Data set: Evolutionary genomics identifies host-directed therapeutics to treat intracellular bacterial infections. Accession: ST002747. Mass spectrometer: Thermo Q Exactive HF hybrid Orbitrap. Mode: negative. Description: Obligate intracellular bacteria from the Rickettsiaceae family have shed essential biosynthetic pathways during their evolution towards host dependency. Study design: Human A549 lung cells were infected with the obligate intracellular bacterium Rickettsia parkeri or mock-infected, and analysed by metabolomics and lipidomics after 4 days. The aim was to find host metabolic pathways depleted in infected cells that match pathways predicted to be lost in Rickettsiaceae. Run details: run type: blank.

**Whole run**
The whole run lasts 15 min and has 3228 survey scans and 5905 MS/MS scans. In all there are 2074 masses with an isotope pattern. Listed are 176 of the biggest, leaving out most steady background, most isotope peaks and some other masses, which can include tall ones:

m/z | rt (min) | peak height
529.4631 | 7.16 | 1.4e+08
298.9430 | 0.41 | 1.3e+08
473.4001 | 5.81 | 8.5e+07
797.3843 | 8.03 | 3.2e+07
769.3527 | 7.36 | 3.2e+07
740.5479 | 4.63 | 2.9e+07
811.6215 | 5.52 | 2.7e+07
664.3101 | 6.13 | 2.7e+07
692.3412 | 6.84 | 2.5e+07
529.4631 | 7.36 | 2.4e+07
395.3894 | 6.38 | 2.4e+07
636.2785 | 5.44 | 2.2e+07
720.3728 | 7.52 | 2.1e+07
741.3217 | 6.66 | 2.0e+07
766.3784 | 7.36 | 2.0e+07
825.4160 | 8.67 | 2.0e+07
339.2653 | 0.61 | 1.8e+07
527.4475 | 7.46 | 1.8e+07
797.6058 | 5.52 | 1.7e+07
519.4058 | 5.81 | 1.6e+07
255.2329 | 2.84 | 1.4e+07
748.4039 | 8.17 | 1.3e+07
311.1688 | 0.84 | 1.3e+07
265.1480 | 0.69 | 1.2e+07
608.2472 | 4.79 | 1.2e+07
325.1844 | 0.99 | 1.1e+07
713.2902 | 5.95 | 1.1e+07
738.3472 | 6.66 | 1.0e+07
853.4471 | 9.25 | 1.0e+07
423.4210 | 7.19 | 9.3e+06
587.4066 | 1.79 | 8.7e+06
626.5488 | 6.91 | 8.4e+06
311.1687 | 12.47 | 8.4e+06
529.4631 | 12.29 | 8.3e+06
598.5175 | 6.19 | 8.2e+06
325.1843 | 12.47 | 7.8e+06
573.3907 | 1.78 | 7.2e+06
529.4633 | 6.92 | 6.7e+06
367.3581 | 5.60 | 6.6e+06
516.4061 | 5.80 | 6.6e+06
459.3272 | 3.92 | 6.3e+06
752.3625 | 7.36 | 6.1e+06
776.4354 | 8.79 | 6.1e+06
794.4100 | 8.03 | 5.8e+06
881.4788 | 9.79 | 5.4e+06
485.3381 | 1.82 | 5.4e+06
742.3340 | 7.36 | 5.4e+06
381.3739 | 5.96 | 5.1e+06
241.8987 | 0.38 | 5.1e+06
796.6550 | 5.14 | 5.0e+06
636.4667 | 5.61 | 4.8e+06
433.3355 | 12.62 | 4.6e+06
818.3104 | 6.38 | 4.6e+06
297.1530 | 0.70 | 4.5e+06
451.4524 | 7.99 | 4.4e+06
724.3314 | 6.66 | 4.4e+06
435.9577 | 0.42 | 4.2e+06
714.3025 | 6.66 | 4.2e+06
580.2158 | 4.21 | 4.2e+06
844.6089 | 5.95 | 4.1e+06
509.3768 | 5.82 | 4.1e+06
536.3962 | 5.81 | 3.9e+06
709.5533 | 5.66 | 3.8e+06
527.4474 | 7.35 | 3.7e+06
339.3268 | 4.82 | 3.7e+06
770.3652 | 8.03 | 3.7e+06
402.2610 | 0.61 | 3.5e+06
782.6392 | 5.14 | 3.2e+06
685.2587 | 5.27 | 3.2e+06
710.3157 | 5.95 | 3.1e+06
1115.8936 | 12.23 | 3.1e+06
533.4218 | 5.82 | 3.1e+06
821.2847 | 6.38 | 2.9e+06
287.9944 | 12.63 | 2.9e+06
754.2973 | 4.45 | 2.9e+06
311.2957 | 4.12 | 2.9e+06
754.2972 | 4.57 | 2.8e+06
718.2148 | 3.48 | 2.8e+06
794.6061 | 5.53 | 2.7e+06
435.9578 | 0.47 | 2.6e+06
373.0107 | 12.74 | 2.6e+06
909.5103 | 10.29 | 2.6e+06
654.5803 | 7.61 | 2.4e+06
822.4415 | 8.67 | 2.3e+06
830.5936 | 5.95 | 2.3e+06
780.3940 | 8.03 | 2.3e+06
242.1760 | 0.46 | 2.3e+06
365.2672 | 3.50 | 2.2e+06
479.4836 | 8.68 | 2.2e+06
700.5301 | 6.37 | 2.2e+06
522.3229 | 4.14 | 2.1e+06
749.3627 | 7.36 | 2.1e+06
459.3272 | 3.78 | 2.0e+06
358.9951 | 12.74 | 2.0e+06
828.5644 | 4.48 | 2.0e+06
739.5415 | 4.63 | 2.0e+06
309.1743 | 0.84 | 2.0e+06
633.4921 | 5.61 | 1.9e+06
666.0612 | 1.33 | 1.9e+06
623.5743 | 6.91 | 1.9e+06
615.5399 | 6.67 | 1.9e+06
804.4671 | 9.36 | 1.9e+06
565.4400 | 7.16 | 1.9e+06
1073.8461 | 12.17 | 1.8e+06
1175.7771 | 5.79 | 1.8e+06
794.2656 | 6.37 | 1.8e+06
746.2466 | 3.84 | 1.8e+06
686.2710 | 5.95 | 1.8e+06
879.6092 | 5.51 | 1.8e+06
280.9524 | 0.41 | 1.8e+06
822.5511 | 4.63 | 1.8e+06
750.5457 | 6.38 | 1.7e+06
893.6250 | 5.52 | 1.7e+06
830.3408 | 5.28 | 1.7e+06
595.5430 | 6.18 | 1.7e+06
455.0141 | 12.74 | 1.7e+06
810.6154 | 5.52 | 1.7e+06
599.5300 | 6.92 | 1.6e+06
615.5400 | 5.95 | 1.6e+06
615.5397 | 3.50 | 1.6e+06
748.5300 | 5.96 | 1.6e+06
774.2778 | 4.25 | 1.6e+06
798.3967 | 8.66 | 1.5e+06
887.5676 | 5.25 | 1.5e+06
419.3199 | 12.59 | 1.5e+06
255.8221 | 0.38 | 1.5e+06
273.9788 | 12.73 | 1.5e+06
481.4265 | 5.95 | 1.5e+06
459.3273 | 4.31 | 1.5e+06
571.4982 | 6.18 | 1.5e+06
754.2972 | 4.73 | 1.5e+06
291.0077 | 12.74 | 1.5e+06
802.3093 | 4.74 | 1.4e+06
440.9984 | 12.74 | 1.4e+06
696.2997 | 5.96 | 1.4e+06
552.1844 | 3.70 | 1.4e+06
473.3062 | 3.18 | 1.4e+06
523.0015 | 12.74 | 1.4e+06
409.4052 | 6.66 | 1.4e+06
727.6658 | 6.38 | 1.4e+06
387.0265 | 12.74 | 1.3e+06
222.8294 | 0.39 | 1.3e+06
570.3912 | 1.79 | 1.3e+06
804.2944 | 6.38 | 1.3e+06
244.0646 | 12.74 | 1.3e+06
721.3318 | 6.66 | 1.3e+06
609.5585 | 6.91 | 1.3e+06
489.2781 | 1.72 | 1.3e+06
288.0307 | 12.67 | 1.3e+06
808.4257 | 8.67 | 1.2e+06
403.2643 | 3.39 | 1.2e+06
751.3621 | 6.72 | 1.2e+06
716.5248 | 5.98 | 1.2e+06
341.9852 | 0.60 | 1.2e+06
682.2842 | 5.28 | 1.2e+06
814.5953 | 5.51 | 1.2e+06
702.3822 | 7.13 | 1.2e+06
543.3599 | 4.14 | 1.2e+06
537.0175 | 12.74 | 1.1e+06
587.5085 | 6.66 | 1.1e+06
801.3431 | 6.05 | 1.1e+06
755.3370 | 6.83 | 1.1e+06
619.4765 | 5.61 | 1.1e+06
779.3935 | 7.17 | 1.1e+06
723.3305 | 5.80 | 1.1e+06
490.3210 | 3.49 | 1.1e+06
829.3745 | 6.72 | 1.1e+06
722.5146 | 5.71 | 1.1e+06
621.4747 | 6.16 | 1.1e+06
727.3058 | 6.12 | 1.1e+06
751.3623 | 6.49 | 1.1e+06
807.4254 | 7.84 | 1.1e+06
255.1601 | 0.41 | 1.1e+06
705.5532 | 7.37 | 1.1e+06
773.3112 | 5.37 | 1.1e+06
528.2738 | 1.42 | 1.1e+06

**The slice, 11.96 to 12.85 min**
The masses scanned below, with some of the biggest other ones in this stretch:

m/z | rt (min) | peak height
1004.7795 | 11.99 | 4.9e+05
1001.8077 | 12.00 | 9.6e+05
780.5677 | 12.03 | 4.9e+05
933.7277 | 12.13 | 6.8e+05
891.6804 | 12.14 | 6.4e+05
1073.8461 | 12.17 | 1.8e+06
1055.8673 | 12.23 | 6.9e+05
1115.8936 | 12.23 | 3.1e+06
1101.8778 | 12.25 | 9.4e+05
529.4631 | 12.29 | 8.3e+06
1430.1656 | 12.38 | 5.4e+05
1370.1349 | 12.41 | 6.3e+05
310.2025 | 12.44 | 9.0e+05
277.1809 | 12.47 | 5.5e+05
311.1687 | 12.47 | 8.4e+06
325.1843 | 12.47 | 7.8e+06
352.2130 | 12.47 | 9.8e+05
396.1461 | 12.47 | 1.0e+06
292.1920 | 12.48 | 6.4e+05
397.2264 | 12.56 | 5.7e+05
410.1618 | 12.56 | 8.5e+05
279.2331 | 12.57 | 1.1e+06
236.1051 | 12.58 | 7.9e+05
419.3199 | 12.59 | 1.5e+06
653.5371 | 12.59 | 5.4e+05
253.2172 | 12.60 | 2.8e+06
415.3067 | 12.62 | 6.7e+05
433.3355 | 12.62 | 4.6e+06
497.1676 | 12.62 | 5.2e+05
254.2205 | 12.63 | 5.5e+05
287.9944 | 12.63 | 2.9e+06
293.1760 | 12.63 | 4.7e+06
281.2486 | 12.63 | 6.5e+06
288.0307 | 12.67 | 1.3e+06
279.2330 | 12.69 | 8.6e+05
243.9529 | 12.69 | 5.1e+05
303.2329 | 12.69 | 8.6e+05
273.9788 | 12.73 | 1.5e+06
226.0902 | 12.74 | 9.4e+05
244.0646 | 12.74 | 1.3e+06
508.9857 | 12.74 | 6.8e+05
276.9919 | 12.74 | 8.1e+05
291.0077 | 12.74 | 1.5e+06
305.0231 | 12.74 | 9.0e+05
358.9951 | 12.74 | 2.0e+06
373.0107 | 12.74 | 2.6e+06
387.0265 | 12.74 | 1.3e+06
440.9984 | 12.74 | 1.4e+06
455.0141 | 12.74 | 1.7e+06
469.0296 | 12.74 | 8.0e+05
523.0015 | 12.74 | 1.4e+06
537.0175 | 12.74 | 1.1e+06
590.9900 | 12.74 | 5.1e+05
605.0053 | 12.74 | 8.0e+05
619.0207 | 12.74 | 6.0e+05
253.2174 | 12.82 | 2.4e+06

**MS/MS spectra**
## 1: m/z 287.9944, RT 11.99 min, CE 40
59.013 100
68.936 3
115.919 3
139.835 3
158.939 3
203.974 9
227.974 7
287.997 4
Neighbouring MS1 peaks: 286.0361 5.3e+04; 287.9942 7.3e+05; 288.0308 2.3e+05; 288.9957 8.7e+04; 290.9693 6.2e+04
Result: Tentative formulas, best first: C8H8N3O5P2-, score 0.39.

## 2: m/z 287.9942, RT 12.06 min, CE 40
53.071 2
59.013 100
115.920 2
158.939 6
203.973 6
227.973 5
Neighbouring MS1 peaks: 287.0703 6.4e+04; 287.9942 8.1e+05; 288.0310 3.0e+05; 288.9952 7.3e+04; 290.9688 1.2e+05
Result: Tentative formulas, best first: C8H8N3O5P2-, score 0.48.

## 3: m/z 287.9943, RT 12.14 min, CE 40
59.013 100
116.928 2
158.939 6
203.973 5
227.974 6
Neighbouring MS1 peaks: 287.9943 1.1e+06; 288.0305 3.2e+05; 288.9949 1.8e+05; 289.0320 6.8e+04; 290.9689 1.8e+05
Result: Tentative formulas, best first: C8H8N3O5P2-, score 0.30.

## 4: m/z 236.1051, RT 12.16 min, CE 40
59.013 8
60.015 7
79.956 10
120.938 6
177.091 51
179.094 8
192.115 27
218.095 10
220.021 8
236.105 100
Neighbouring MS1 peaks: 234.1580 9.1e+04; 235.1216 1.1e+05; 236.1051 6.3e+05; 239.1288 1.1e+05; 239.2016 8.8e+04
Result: Precursor loses H2O to 218.095, CO2 to 192.115.

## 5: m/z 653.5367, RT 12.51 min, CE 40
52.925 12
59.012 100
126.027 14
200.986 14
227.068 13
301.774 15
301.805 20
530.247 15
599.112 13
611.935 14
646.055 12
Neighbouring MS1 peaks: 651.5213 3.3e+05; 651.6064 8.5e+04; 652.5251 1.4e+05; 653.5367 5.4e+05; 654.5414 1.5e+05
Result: Ion formula probably C39H73O7-. This scan alone may not settle the call. Some main peaks are unassigned, so the spectrum may be mixed.

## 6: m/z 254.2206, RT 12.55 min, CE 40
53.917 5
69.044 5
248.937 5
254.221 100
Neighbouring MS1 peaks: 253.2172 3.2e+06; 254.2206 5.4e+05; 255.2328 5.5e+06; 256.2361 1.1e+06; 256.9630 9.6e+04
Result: Ion formula probably C16H29O2-. The selected precursor is its M+1 isotope peak.

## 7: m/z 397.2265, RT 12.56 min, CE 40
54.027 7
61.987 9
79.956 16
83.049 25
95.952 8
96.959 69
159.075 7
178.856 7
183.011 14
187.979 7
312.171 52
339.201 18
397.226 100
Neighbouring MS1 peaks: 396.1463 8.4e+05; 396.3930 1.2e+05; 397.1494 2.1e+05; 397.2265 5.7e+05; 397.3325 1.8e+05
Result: Ion formula probably C18H37O7S-. The call may need more than this one scan.

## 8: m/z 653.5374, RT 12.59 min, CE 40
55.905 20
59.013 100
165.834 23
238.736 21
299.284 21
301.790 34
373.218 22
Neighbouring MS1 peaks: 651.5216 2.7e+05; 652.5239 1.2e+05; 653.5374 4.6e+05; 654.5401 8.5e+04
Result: Ion formula probably C39H73O7-. This scan alone may not settle the call. Some main peaks are unassigned, so the spectrum may be mixed.

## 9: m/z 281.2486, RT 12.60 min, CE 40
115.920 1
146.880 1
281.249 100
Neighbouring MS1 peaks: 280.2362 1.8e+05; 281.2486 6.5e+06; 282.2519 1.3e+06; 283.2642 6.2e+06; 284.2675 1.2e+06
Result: Ion formula probably C18H33O2-. This scan alone may not settle the call.

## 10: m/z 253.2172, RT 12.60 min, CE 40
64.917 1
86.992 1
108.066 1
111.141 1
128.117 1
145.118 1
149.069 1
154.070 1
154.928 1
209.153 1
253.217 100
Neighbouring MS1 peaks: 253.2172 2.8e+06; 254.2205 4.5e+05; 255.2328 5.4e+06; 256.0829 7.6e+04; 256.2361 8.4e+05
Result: Ion formula probably C16H29O2-.

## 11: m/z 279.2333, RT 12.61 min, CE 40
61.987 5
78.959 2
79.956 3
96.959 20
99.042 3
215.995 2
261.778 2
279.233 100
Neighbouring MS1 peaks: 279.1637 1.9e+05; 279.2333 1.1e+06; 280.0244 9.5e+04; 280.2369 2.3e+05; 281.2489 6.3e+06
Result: Ion formula probably C18H31O2-. This scan alone may not settle the call.

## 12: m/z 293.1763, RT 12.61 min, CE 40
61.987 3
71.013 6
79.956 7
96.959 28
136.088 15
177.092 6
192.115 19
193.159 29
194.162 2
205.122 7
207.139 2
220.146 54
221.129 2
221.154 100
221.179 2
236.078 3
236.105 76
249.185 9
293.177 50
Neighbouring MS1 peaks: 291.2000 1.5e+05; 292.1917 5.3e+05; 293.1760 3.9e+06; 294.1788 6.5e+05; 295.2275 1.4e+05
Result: Tentative formulas, best first: C17H25O4-, score 0.89. Under C17H25O4-: assigned ions: 221.154 C14H21O2-, 193.159 C13H21O-, 177.092 C11H13O2-.

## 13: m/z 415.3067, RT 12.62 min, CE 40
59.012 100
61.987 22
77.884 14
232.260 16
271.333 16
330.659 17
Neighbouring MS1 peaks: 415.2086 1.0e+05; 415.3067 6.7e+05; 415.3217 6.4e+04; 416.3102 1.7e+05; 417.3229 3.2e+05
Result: Ion formula probably C23H43O6-. This scan alone may not settle the call.

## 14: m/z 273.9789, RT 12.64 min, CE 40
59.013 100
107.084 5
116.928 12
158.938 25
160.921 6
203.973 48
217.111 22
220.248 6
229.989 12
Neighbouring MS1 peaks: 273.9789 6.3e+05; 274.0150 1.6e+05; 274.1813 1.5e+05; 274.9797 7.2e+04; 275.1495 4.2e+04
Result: Tentative formulas, best first: C7H6N3O5P2-, score 0.13. Precursor loses CO2 to 229.989.

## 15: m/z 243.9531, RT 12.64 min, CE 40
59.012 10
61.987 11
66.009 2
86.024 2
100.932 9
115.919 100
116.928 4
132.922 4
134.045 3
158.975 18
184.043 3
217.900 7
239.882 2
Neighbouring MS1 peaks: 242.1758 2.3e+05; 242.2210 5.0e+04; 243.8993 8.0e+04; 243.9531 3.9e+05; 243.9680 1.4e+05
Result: Likely inorganic or metal-containing ion. (p = 0.80)

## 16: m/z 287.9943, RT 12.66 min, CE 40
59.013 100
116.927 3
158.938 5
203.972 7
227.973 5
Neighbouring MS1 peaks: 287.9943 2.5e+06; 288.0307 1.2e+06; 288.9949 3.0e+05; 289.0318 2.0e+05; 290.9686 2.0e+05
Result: Tentative formulas, best first: C8H8N3O5P2-, score 0.13.

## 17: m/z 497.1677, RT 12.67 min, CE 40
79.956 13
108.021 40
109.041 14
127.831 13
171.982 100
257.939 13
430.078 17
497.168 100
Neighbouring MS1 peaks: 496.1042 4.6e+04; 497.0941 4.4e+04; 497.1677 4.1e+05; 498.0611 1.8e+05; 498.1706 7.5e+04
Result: Ion formula C24H33O7S2-; adduct and structure open. This scan alone may not settle the call.

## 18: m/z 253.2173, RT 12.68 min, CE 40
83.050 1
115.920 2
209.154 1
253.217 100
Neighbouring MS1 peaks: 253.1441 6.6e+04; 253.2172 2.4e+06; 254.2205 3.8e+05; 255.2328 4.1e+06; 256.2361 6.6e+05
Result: Ion formula C16H29O2-; adduct and structure open.

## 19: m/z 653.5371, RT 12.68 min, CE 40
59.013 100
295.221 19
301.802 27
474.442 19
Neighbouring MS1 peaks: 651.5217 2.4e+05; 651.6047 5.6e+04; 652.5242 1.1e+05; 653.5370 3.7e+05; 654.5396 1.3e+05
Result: Ion formula probably C39H73O7-. This scan alone may not settle the call.

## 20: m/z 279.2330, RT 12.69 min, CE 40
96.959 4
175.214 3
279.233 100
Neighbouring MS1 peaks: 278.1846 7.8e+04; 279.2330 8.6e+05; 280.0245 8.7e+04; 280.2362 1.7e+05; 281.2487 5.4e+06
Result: Ion formula probably C18H31O2-. This scan alone may not settle the call.

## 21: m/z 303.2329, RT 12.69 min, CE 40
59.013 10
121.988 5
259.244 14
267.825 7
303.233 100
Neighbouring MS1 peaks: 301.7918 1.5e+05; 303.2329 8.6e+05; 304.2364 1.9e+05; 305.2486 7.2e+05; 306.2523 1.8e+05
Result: C20H31O2-; most likely C20H32O2 as [M-H]-. No structure assigned.

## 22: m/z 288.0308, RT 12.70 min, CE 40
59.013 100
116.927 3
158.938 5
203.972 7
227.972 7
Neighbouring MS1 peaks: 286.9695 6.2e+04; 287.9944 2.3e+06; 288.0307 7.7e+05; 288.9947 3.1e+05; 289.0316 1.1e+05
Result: Tentative formulas, best first: C11H12Cl2N3O2-, score 0.13. The spectrum may be mixed.

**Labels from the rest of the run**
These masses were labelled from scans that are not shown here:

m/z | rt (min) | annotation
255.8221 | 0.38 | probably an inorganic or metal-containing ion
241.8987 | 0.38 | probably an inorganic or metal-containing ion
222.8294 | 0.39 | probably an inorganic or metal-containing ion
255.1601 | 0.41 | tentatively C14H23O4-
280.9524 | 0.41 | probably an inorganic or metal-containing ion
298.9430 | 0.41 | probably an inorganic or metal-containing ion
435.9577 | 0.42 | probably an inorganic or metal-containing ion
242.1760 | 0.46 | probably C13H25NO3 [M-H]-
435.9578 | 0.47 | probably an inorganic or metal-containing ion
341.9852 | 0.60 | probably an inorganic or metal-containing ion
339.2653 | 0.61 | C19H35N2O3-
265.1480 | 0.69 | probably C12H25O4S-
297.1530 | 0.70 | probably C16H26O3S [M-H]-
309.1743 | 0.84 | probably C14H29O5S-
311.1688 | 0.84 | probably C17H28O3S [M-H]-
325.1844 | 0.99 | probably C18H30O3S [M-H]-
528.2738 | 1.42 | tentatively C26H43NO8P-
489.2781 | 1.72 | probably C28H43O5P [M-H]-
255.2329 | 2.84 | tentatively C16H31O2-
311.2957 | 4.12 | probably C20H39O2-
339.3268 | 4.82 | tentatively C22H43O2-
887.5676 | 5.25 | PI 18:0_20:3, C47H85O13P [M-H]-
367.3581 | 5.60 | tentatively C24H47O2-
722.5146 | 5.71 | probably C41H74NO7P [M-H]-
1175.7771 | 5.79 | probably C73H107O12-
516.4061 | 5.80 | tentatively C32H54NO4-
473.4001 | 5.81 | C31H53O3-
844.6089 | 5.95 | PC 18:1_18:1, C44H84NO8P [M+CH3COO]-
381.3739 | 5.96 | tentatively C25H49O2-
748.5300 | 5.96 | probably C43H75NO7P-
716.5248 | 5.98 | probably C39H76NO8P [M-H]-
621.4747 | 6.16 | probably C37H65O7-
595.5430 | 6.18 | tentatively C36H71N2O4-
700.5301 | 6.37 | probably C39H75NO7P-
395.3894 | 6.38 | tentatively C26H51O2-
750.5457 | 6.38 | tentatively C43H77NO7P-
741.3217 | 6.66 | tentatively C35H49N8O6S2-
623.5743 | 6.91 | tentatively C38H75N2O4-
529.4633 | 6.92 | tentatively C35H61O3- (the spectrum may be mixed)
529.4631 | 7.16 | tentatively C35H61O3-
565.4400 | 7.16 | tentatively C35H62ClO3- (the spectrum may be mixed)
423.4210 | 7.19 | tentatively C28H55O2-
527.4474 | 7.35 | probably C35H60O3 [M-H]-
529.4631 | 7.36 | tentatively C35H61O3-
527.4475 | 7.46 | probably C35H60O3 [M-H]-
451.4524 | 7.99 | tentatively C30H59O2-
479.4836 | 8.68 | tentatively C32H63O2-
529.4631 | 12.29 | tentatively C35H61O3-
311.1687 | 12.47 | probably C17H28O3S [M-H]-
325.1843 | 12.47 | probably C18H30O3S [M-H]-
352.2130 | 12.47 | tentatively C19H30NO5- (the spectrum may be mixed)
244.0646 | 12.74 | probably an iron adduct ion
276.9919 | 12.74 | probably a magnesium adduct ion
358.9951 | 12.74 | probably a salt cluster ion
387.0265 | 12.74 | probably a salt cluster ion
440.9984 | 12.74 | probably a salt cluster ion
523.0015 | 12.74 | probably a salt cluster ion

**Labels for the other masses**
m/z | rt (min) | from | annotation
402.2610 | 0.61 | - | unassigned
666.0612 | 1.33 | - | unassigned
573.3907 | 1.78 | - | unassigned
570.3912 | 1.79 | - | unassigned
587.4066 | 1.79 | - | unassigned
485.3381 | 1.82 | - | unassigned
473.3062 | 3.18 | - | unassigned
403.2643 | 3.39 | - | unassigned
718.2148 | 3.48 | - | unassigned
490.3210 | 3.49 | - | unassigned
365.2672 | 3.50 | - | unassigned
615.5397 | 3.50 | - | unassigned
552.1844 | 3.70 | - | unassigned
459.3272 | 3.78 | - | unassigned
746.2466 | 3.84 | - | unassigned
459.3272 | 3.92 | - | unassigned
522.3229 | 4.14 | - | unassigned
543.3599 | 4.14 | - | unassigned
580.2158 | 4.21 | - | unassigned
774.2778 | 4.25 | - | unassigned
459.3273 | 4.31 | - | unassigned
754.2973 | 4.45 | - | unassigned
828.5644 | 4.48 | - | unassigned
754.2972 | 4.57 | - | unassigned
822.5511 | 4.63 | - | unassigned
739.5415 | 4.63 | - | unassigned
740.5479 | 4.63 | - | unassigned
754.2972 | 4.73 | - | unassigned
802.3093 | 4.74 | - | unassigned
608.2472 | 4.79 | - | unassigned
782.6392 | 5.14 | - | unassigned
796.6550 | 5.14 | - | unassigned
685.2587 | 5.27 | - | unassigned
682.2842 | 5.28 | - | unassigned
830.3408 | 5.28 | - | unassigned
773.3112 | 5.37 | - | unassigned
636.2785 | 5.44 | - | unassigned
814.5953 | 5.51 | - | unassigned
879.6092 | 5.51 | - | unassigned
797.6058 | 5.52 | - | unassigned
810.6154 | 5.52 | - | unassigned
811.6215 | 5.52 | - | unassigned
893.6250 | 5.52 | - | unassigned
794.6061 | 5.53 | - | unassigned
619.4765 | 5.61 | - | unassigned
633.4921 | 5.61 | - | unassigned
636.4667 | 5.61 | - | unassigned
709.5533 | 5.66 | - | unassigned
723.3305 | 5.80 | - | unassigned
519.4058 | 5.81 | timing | probably [M+HCOO]- of the molecule that gives 473.4001 (C31H54O3)
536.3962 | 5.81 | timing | probably [M+NO3]- of the molecule that gives 473.4001 (C31H54O3)
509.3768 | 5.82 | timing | probably [M+Cl]- of the molecule that gives 473.4001 (C31H54O3)
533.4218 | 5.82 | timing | probably [M+CH3COO]- of the molecule that gives 473.4001 (C31H54O3)
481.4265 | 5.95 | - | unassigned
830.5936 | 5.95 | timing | probably [M+HCOO]- of the molecule that gives 844.6089 (PC 18:1_18:1)
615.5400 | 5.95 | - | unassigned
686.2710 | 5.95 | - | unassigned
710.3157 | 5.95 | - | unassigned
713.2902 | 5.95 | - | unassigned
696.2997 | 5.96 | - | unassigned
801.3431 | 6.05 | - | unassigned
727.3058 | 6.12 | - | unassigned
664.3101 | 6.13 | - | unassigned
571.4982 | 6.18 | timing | probably [M+Cl]- of the molecule that gives 595.5430 (tentatively C34H68N2O2)
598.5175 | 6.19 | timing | probably [M+NO3]- of the molecule that gives 595.5430 (tentatively C34H68N2O2)
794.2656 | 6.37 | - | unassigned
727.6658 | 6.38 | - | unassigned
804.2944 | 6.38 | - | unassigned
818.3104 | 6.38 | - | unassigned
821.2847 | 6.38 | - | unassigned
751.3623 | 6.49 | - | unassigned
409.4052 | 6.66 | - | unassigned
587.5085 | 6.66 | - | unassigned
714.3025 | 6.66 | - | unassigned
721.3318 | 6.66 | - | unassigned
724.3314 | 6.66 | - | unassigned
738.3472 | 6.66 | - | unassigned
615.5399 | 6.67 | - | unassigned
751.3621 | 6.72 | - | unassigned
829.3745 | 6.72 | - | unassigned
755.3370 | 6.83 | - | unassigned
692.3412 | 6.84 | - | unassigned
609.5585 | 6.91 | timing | probably [M+HCOO]- of the molecule that gives 623.5743 (tentatively C36H72N2O2)
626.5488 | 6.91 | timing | probably [M+NO3]- of the molecule that gives 623.5743 (tentatively C36H72N2O2)
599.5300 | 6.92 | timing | probably [M+Cl]- of the molecule that gives 623.5743 (tentatively C36H72N2O2)
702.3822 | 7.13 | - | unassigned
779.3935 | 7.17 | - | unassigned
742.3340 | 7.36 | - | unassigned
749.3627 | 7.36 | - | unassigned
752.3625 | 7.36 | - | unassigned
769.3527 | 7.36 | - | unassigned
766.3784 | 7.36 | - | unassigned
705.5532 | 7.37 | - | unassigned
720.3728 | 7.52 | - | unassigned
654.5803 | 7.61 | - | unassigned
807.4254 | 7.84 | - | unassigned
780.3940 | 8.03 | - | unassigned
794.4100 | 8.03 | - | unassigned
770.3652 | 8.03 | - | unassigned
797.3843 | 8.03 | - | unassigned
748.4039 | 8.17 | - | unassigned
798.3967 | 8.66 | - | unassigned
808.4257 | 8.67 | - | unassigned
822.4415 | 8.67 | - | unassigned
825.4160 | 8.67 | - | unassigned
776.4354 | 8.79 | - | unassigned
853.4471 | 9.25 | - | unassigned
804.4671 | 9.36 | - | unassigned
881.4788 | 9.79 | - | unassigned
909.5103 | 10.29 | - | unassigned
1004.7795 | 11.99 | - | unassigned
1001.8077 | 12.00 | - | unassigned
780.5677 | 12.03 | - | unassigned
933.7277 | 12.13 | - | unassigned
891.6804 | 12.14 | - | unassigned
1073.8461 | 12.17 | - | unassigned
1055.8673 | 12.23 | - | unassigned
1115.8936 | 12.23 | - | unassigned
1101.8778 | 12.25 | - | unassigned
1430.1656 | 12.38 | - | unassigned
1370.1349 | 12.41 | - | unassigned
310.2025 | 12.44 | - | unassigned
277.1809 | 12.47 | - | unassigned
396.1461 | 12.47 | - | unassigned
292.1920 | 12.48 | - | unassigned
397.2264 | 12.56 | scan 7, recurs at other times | tentatively C18H37O7S- (perhaps background, or a peak's tail)
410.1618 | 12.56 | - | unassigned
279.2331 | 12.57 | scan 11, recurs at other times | tentatively C18H31O2- (perhaps background, or a peak's tail)
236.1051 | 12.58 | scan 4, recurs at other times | unassigned (perhaps background, or a peak's tail)
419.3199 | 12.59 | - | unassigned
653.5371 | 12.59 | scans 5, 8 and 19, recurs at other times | tentatively C39H73O7- (the spectrum may be mixed) (perhaps background, or a peak's tail)
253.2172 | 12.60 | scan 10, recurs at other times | tentatively C16H29O2- (perhaps background, or a peak's tail)
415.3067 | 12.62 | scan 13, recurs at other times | tentatively C23H43O6- (perhaps background, or a peak's tail)
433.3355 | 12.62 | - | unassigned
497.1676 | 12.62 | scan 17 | probably C24H33O7S2-
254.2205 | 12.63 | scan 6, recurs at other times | perhaps an isotope peak of C16H29O2- (perhaps background, or a peak's tail)
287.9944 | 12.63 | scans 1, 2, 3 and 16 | unassigned
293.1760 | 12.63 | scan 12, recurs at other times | unassigned (perhaps background, or a peak's tail)
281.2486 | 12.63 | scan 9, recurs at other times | tentatively C18H33O2- (perhaps background, or a peak's tail)
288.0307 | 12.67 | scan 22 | unassigned
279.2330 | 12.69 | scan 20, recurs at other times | tentatively C18H31O2- (perhaps background, or a peak's tail)
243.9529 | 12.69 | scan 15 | probably an inorganic or metal-containing ion
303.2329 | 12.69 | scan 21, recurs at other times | probably C20H32O2 [M-H]- (perhaps background, or a peak's tail)
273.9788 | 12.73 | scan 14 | unassigned
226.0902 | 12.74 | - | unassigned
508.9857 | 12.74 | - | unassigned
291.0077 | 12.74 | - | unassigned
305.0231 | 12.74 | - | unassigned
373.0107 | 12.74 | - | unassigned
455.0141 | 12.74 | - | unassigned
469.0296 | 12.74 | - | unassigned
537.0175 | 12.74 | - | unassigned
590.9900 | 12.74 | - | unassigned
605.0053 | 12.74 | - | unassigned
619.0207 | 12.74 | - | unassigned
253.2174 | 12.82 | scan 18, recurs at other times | probably C16H29O2- (perhaps background, or a peak's tail)

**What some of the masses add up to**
- At 5.81 min, 5 masses probably come from one molecule, C31H54O3: 473.4001 [M-H]-, 519.4058 [M+HCOO]-, 533.4218 [M+CH3COO]-, 509.3768 [M+Cl]- and 536.3962 [M+NO3]-.
- At 5.95 min, 2 masses probably come from one molecule, PC 18:1_18:1 (C44H84NO8P): 844.6089 [M+CH3COO]- and 830.5936 [M+HCOO]-.
- At 6.18 min, 3 masses probably come from one molecule, C34H68N2O2: 595.5430 [M+CH3COO]-, 571.4982 [M+Cl]- and 598.5175 [M+NO3]-.
- At 6.91 min, 4 masses probably come from one molecule, C36H72N2O2: 623.5743 [M+CH3COO]-, 609.5585 [M+HCOO]-, 599.5300 [M+Cl]- and 626.5488 [M+NO3]-.